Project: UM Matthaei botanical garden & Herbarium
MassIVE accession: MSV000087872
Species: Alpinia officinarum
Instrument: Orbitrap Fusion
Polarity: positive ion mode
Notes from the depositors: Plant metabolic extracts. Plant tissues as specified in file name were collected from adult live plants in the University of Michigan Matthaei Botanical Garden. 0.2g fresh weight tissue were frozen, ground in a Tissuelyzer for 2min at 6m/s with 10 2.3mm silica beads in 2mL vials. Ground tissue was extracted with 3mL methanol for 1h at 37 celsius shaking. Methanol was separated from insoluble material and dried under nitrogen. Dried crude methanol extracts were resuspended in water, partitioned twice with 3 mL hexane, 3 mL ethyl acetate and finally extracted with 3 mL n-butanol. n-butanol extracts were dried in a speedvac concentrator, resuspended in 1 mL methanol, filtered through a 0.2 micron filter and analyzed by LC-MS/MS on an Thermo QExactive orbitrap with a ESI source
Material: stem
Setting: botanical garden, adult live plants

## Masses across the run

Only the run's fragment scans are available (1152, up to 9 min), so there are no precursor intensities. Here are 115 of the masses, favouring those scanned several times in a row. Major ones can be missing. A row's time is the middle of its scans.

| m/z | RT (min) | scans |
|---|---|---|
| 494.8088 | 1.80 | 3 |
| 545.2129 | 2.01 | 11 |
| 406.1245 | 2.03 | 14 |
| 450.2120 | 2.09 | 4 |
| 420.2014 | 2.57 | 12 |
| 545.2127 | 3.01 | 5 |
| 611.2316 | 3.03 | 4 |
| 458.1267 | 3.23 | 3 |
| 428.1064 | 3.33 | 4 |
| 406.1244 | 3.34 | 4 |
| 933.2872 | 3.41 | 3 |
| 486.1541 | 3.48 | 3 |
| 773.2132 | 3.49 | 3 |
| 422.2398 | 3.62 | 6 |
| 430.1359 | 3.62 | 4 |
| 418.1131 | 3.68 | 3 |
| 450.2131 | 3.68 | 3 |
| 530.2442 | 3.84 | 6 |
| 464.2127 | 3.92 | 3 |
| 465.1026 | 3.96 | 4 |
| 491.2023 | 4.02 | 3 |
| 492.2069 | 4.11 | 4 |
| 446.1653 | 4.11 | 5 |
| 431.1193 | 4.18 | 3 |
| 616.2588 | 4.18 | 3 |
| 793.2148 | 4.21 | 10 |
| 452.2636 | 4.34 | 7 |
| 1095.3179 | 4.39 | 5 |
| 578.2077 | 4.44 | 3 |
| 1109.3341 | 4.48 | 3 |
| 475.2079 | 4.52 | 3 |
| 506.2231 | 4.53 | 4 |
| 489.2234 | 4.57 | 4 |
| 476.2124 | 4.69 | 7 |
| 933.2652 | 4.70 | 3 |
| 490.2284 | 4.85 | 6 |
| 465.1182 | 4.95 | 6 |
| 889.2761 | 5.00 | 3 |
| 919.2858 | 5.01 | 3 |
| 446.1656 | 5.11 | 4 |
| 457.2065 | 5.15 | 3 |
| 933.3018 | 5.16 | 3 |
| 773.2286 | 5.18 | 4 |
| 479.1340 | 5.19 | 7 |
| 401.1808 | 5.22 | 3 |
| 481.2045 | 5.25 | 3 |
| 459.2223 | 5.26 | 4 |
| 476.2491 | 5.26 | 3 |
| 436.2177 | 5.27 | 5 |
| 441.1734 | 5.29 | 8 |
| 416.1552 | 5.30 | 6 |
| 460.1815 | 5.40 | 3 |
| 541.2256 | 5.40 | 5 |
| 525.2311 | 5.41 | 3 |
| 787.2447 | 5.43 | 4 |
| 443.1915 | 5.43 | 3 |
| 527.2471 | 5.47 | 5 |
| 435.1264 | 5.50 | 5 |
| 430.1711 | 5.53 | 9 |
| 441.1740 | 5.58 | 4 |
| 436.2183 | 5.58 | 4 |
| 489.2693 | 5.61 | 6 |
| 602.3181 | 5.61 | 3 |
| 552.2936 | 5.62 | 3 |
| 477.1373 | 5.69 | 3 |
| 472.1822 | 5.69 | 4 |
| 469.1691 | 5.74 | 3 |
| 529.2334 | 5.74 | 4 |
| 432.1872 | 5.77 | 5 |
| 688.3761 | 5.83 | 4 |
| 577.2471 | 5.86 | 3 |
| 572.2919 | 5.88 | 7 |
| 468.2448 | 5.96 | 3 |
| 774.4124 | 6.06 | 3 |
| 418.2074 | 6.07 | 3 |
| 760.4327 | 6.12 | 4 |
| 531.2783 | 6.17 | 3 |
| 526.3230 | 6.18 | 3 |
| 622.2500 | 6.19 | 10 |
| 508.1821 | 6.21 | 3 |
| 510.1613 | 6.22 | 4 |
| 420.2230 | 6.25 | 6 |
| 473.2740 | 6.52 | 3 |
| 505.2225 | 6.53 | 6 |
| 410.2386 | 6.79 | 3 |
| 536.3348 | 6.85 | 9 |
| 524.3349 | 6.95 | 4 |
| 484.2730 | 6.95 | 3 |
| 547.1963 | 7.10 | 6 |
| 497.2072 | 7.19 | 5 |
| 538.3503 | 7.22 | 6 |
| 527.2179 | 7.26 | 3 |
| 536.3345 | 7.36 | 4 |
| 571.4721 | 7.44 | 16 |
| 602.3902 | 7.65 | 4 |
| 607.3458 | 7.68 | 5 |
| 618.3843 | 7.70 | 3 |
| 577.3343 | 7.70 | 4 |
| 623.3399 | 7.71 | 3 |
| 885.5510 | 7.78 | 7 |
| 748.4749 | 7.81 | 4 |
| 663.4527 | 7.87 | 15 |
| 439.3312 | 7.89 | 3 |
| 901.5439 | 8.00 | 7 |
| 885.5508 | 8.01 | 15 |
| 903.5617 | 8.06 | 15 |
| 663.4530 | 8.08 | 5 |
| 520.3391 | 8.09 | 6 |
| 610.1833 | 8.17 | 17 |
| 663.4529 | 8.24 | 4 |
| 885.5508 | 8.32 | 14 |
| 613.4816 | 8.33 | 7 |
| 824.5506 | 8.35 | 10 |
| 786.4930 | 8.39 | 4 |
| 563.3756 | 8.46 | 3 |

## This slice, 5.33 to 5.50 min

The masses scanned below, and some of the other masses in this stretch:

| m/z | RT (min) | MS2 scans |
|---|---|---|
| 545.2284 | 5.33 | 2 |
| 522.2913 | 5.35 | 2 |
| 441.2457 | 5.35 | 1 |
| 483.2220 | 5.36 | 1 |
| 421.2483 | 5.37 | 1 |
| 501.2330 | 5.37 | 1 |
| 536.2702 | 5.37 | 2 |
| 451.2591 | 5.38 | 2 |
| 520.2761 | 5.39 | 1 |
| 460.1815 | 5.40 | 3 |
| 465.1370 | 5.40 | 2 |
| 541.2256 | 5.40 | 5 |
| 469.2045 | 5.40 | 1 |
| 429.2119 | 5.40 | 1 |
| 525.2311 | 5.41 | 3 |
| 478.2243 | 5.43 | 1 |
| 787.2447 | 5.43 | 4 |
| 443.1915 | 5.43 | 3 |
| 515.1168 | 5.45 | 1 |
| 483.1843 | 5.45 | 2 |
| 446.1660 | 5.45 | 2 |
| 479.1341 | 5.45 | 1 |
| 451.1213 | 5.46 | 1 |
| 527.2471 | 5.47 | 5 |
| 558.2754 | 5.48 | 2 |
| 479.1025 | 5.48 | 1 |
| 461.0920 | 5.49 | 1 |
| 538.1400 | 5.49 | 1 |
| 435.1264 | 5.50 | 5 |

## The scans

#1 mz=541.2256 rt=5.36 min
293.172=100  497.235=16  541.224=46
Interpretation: Formula candidates: C24H38NaO12+ 0.11. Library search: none.

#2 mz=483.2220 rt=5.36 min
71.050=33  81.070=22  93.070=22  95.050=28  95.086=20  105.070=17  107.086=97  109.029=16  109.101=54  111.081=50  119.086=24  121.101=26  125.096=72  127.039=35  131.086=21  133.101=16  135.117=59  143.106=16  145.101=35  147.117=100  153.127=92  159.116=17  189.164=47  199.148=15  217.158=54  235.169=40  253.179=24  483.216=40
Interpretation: Ion formula probably C24H35O10+.
Annotated peaks: 71.050 C4H7O+; 81.070 C6H9+; 93.070 C7H9+; 95.050 C6H7O+; 95.086 C7H11+; 105.070 C8H9+; 107.086 C8H11+; 109.029 C6H5O2+; 109.101 C8H13+; 111.081 C7H11O+; 119.086 C9H11+; 121.101 C9H13+; 125.096 C8H13O+; 127.039 C6H7O3+; 131.086 C10H11+; 133.101 C10H13+; 135.117 C10H15+; 143.106 C8H15O2+; 145.101 C11H13+; 147.117 C11H15+; 153.127 C10H17O+; 159.116 C12H15+; 189.164 C14H21+; 199.148 C15H19+; 217.158 C15H21O+; 235.169 C15H23O2+; 253.179 C15H25O3+

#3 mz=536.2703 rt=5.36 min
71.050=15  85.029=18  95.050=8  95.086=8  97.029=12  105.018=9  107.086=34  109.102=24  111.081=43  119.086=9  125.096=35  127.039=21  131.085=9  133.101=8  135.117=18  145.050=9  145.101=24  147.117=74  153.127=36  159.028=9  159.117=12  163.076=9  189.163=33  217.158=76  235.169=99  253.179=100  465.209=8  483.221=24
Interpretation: Ion C24H42NO12+, likely [M+NH4]+ of C24H38O12; structure open.
Annotated peaks: 71.050 C4H7O+; 85.029 C4H5O2+; 95.050 C6H7O+; 95.086 C7H11+; 97.029 C5H5O2+; 105.018 C3H5O4+; 107.086 C8H11+; 109.102 C8H13+; 111.081 C7H11O+; 119.086 C9H11+; 125.096 C8H13O+; 127.039 C6H7O3+; 131.085 C10H11+; 133.101 C10H13+; 135.117 C10H15+; 145.050 C6H9O4+; 145.101 C11H13+; 147.117 C11H15+; 153.127 C10H17O+; 159.028 C6H7O5+; 159.117 C12H15+; 163.076 C10H11O2+; 189.163 C14H21+; 217.158 C15H21O+; 235.169 C15H23O2+; 253.179 C15H25O3+; 483.221 C24H35O10+ (2 H2O + NH3 lost)

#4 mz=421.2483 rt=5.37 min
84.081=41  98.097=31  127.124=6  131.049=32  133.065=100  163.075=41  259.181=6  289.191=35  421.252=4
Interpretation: Ion formula probably C26H33N2O3+.
Annotated peaks: 84.081 C5H10N+; 98.097 C6H12N+; 127.124 C7H15N2+; 131.049 C9H7O+; 133.065 C9H9O+; 163.075 C10H11O2+; 259.181 C16H23N2O+ (C10H10O2 lost); 289.191 C17H25N2O2+ (C9H8O lost); 421.252 C26H33N2O3+ (precursor)

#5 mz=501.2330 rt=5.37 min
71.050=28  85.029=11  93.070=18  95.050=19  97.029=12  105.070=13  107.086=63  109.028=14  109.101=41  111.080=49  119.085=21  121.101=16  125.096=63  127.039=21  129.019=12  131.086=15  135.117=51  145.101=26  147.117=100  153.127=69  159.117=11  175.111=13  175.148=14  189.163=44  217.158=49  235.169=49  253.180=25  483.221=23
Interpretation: Comes out with scan 3, and the two masses fit one molecule, C24H38O12, as [M+NH4]+ there and [M+H-H2O]+ here. That would make the ion C24H37O11+.
Annotated peaks: 71.050 C4H7O+; 85.029 C4H5O2+; 93.070 C7H9+; 95.050 C6H7O+; 97.029 C5H5O2+; 105.070 C8H9+; 107.086 C8H11+; 109.028 C6H5O2+; 109.101 C8H13+; 111.080 C7H11O+; 119.085 C9H11+; 121.101 C9H13+; 125.096 C8H13O+; 127.039 C6H7O3+; 129.019 C5H5O4+; 131.086 C10H11+; 135.117 C10H15+; 145.101 C11H13+; 147.117 C11H15+; 153.127 C10H17O+; 159.117 C12H15+; 175.111 C12H15O+; 175.148 C13H19+; 189.163 C14H21+; 217.158 C15H21O+; 235.169 C15H23O2+; 253.180 C15H25O3+; 483.221 C24H35O10+ (H2O lost)

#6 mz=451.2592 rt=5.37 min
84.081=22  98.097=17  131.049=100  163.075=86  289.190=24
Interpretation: Ion formula probably C27H35N2O4+.
Annotated peaks: 84.081 C5H10N+; 98.097 C6H12N+; 131.049 C9H7O+; 163.075 C10H11O2+; 289.190 C17H25N2O2+ (C10H10O2 lost)

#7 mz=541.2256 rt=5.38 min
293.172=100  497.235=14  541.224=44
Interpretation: Comes out with scan 3, and together they fit one molecule, C24H38O12, as [M+NH4]+ there and [M+Na]+ here. From this scan alone: Ion formula probably C26H37O12+. A better scan would help confirm this. Some main peaks are unassigned, so the spectrum may be mixed.

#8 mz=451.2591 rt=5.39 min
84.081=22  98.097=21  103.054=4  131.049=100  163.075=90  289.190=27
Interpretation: Ion formula probably C27H35N2O4+.
Annotated peaks: 84.081 C5H10N+; 98.097 C6H12N+; 103.054 C8H7+; 131.049 C9H7O+; 163.075 C10H11O2+; 289.190 C17H25N2O2+ (C10H10O2 lost)

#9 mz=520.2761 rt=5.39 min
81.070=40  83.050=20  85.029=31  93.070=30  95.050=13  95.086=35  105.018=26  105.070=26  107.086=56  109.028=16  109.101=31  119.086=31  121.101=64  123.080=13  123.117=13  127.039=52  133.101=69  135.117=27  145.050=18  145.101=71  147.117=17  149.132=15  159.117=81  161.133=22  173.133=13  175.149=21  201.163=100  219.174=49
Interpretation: Ion C24H42NO11+, likely [M+NH4]+ of C24H38O11; structure open.
Annotated peaks: 81.070 C6H9+; 83.050 C5H7O+; 85.029 C4H5O2+; 93.070 C7H9+; 95.050 C6H7O+; 95.086 C7H11+; 105.018 C3H5O4+; 105.070 C8H9+; 107.086 C8H11+; 109.028 C6H5O2+; 109.101 C8H13+; 119.086 C9H11+; 121.101 C9H13+; 123.080 C8H11O+; 123.117 C9H15+; 127.039 C6H7O3+; 133.101 C10H13+; 135.117 C10H15+; 145.050 C6H9O4+; 145.101 C11H13+; 147.117 C11H15+; 149.132 C11H17+; 159.117 C12H15+; 161.133 C12H17+; 173.133 C13H17+; 175.149 C13H19+; 201.163 C15H21+; 219.174 C15H23O+

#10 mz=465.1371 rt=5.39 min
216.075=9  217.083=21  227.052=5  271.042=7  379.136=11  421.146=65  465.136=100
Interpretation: Ion C20H26NaO11+, likely [M+Na]+ of C20H26O11; structure open.
Annotated peaks: 216.075 C11H13NaO3+•; 217.083 C11H14NaO3+; 227.052 C8H12NaO6+; 271.042 C9H12NaO8+ (C11H14O3 lost); 379.136 C17H24NaO8+ (C3H2O3 lost); 421.146 C19H26NaO9+ (CO2 lost); 465.136 C20H26NaO11+ (precursor)
Structure candidates for C20H26O11 [M+Na]+, most likely first: CC=Cc1cc(OC)c(OC2OC(COC(=O)CC(=O)O)C(O)C(O)C2O)c(OC)c1 (in silico), p=0.18; not listed, p=0.82

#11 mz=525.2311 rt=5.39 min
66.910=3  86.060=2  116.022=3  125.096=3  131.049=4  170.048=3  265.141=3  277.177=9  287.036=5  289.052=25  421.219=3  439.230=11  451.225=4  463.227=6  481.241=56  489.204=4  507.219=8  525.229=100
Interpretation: Comes out with scan 9, and together they fit one molecule, C24H38O11, as [M+NH4]+ there and [M+Na]+ here. So this ion is probably C24H38NaO11+.
Annotated peaks: 125.096 C8H13O+; 131.049 C9H7O+; 265.141 C13H22NaO4+; 277.177 C15H26NaO3+; 289.052 C9H14NaO9+; 421.219 C21H34NaO7+ (C3H4O4 lost); 439.230 C21H36NaO8+ (C3H2O3 lost); 481.241 C23H38NaO9+ (CO2 lost); 507.219 C24H36NaO10+ (H2O lost); 525.229 C24H38NaO11+ (precursor)

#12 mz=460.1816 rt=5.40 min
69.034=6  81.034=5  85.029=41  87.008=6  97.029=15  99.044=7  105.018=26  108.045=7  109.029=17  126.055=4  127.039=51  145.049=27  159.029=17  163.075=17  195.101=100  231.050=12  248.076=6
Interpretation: Comes out with scan 10, and together they fit one molecule, C20H26O11, as [M+Na]+ there and [M+NH4]+ here. That would make the ion C20H30NO11+.
Annotated peaks: 69.034 C4H5O+; 81.034 C5H5O+; 85.029 C4H5O2+; 87.008 C3H3O3+; 97.029 C5H5O2+; 99.044 C5H7O2+; 105.018 C3H5O4+; 109.029 C6H5O2+; 127.039 C6H7O3+; 145.049 C6H9O4+; 159.029 C6H7O5+; 163.075 C10H11O2+; 195.101 C11H15O3+; 231.050 C9H11O7+; 248.076 C9H14NO7+
Structure candidates for C20H26O11 [M+NH4]+, most likely first: C=CCc1cc(OC)c(OC2OC(COC(=O)CC(=O)O)C(O)C(O)C2O)c(OC)c1 (in silico), p=0.11; not listed, p=0.89

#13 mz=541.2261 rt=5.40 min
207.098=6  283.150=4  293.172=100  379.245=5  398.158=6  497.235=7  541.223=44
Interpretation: Appears at about the same time as scan 3, and together they fit one molecule, C24H38O12, as [M+NH4]+ there and [M+Na]+ here. Without that clue: Ion formula probably C26H37O12+. A better scan would help confirm this. Some main peaks are unassigned, so the spectrum may be mixed.

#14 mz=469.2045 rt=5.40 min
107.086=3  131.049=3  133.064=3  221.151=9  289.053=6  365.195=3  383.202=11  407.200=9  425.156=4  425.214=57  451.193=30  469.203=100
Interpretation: Ion C21H34NaO10+, likely [M+Na]+ of C21H34O10; structure open. A better scan would help confirm this.
Annotated peaks: 107.086 C8H11+; 131.049 C9H7O+; 133.064 C9H9O+; 221.151 C12H22NaO2+; 289.053 C9H14NaO9+ (C12H20O lost); 425.214 C20H34NaO8+ (CO2 lost); 451.193 C21H32NaO9+ (H2O lost); 469.203 C21H34NaO10+ (precursor)

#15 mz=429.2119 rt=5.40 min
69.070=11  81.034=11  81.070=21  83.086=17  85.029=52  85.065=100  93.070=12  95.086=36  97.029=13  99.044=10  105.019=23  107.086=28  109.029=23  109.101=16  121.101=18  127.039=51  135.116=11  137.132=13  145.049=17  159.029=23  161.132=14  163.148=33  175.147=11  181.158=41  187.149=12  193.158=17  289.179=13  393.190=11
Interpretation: Ion formula probably C21H33O9+.
Annotated peaks: 69.070 C5H9+; 81.034 C5H5O+; 81.070 C6H9+; 83.086 C6H11+; 85.029 C4H5O2+; 85.065 C5H9O+; 93.070 C7H9+; 95.086 C7H11+; 97.029 C5H5O2+; 99.044 C5H7O2+; 105.019 C3H5O4+; 107.086 C8H11+; 109.029 C6H5O2+; 109.101 C8H13+; 121.101 C9H13+; 127.039 C6H7O3+; 135.116 C10H15+; 137.132 C10H17+; 145.049 C6H9O4+; 159.029 C6H7O5+; 161.132 C12H17+; 163.148 C12H19+; 175.147 C13H19+; 181.158 C12H21O+; 187.149 C14H19+; 193.158 C13H21O+; 289.179 C18H25O3+ (C3H8O6 lost); 393.190 C21H29O7+ (2 H2O lost)

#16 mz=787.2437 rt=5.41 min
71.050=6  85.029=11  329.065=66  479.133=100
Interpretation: Ion C38H43O18+, likely [M+H]+ of C38H42O18; structure open.
Annotated peaks: 71.050 C4H7O+; 85.029 C4H5O2+; 329.065 C17H13O7+; 479.133 C26H23O9+

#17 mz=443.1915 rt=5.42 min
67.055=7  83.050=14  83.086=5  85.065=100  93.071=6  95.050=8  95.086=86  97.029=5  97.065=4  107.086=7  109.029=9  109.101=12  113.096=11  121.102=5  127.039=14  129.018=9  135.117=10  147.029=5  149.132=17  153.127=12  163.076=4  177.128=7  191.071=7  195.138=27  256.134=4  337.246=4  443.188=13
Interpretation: Formula candidates: C21H31O10+ 0.66; C22H27N4O6+ 0.33. Top candidate: [M+H]+ of C21H30O10. Assuming C21H31O10+: assigned ions: 195.138 C12H19O2+, 191.071 C11H11O3+, 177.128 C12H17O+, 163.076 C10H11O2+, 153.127 C10H17O+, 149.132 C11H17+, 147.029 C5H7O5+, 135.117 C10H15+, 129.018 C5H5O4+, 127.039 C6H7O3+, 121.102 C9H13+, 113.096 C7H13O+, 109.101 C8H13+, 109.029 C6H5O2+, 107.086 C8H11+, 97.065 C6H9O+, 97.029 C5H5O2+, 95.086 C7H11+, 95.050 C6H7O+, 93.071 C7H9+, 85.065 C5H9O+, 83.086 C6H11+, 83.050 C5H7O+, 67.055 C5H7+. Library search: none.

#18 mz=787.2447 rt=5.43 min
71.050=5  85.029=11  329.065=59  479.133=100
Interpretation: Ion C38H43O18+, likely [M+H]+ of C38H42O18; structure open.
Annotated peaks: 71.050 C4H7O+; 85.029 C4H5O2+; 329.065 C17H13O7+; 479.133 C26H23O9+

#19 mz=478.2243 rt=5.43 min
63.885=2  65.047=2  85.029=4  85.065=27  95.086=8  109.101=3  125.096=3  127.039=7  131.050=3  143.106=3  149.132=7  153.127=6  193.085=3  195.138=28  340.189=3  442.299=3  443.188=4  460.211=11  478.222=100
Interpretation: Neutral losses: H2O + NH3 to 443.188. Small ions: 149.132 C11H17+, 127.039 C6H7O3+, 125.096 C8H13O+, 109.101 C8H13+, 95.086 C7H11+, 85.065 C5H9O+, 85.029 C4H5O2+. Formula: undetermined. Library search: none.

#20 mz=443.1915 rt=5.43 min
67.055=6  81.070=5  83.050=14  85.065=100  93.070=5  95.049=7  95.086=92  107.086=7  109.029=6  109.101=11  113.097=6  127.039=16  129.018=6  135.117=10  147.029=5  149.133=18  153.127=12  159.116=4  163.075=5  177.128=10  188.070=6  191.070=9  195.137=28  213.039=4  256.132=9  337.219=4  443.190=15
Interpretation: Formula candidates: C21H31O10+ 0.63; C22H27N4O6+ 0.37. Top candidate: [M+H]+ of C21H30O10. Assuming C21H31O10+: peaks explained: 213.039 C9H9O6+, 195.137 C12H19O2+, 191.070 C11H11O3+, 177.128 C12H17O+, 163.075 C10H11O2+, 159.116 C12H15+, 153.127 C10H17O+, 149.133 C11H17+, 147.029 C5H7O5+, 135.117 C10H15+, 129.018 C5H5O4+, 127.039 C6H7O3+, 113.097 C7H13O+, 109.101 C8H13+, 109.029 C6H5O2+, 107.086 C8H11+, 95.086 C7H11+, 95.049 C6H7O+, 93.070 C7H9+, 85.065 C5H9O+, 83.050 C5H7O+, 81.070 C6H9+, 67.055 C5H7+. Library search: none.

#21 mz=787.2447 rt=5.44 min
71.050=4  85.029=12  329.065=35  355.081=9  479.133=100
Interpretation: Ion C38H43O18+, likely [M+H]+ of C38H42O18; structure open.
Annotated peaks: 71.050 C4H7O+; 85.029 C4H5O2+; 329.065 C17H13O7+; 355.081 C19H15O7+; 479.133 C26H23O9+

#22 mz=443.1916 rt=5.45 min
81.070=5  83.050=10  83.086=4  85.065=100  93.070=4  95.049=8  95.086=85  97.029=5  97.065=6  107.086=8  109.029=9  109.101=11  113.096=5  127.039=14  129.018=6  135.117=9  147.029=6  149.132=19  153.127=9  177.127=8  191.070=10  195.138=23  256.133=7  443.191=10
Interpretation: Formula candidates: C21H31O10+ 0.58; C22H27N4O6+ 0.42. Top candidate: [M+H]+ of C21H30O10. Assuming C21H31O10+: fragments: 195.138 C12H19O2+, 191.070 C11H11O3+, 177.127 C12H17O+, 153.127 C10H17O+, 149.132 C11H17+, 147.029 C5H7O5+, 135.117 C10H15+, 129.018 C5H5O4+, 127.039 C6H7O3+, 113.096 C7H13O+, 109.101 C8H13+, 109.029 C6H5O2+, 107.086 C8H11+, 97.065 C6H9O+, 97.029 C5H5O2+, 95.086 C7H11+, 95.049 C6H7O+, 93.070 C7H9+, 85.065 C5H9O+, 83.086 C6H11+, 83.050 C5H7O+, 81.070 C6H9+. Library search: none.

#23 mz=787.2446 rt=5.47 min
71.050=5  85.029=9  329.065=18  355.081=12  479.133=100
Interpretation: Ion C38H43O18+, likely [M+H]+ of C38H42O18; structure open.
Annotated peaks: 71.050 C4H7O+; 85.029 C4H5O2+; 329.065 C17H13O7+; 355.081 C19H15O7+; 479.133 C26H23O9+

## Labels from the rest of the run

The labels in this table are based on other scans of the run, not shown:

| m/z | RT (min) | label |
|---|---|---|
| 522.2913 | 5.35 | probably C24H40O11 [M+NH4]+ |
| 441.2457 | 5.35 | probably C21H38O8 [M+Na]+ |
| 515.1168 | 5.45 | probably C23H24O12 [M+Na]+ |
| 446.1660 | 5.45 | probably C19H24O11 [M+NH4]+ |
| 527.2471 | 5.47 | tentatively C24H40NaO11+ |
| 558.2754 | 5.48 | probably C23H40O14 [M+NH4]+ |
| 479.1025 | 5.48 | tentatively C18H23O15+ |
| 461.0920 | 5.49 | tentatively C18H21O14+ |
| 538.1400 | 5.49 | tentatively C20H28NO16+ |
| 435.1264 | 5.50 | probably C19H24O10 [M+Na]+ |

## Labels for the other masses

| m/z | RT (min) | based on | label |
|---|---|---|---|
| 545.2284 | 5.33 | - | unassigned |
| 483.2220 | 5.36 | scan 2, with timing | probably [M+H-2H2O]+ of the molecule that gives 536.2702 (C24H38O12) |
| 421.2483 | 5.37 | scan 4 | tentatively C26H33N2O3+ |
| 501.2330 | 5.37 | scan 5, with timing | probably [M+H-H2O]+ of the molecule that gives 536.2702 (C24H38O12) |
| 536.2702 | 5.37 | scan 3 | probably C24H38O12 [M+NH4]+ |
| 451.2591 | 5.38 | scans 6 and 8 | tentatively C27H35N2O4+ |
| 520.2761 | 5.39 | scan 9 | probably C24H38O11 [M+NH4]+ |
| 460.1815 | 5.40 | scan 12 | probably C20H26O11 [M+NH4]+ |
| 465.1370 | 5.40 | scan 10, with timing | probably [M+Na]+ of the molecule that gives 460.1815 (C20H26O11) |
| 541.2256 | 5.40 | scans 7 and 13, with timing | tentatively C26H37O12+ (the spectrum may be mixed), though it may just be [M+Na]+ of the molecule that gives 536.2702 (C24H38O12) |
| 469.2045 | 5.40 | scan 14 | probably C21H34O10 [M+Na]+ |
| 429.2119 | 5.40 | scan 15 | tentatively C21H33O9+ |
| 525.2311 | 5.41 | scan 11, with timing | probably [M+Na]+ of the molecule that gives 520.2761 (C24H38O11) |
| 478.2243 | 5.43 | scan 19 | unassigned |
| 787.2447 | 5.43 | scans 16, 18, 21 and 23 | probably C38H42O18 [M+H]+ |
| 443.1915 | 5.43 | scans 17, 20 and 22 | unassigned |
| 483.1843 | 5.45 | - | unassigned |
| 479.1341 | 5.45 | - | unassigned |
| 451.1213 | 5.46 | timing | probably [M+Na]+ of the molecule that gives 446.1660 (C19H24O11) |

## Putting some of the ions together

- At 5.37 min, 3 masses probably come from one molecule, C24H38O12: 536.2702 [M+NH4]+, 501.2330 [M+H-H2O]+ and 483.2220 [M+H-2H2O]+.
- At 5.39 min, 2 masses probably come from one molecule, C24H38O11: 520.2761 [M+NH4]+ and 525.2311 [M+Na]+.
- At 5.40 min, 2 masses probably come from one molecule, C20H26O11: 460.1815 [M+NH4]+ and 465.1370 [M+Na]+.
- At 5.45 min, 2 masses probably come from one molecule, C19H24O11: 446.1660 [M+NH4]+ and 451.1213 [M+Na]+.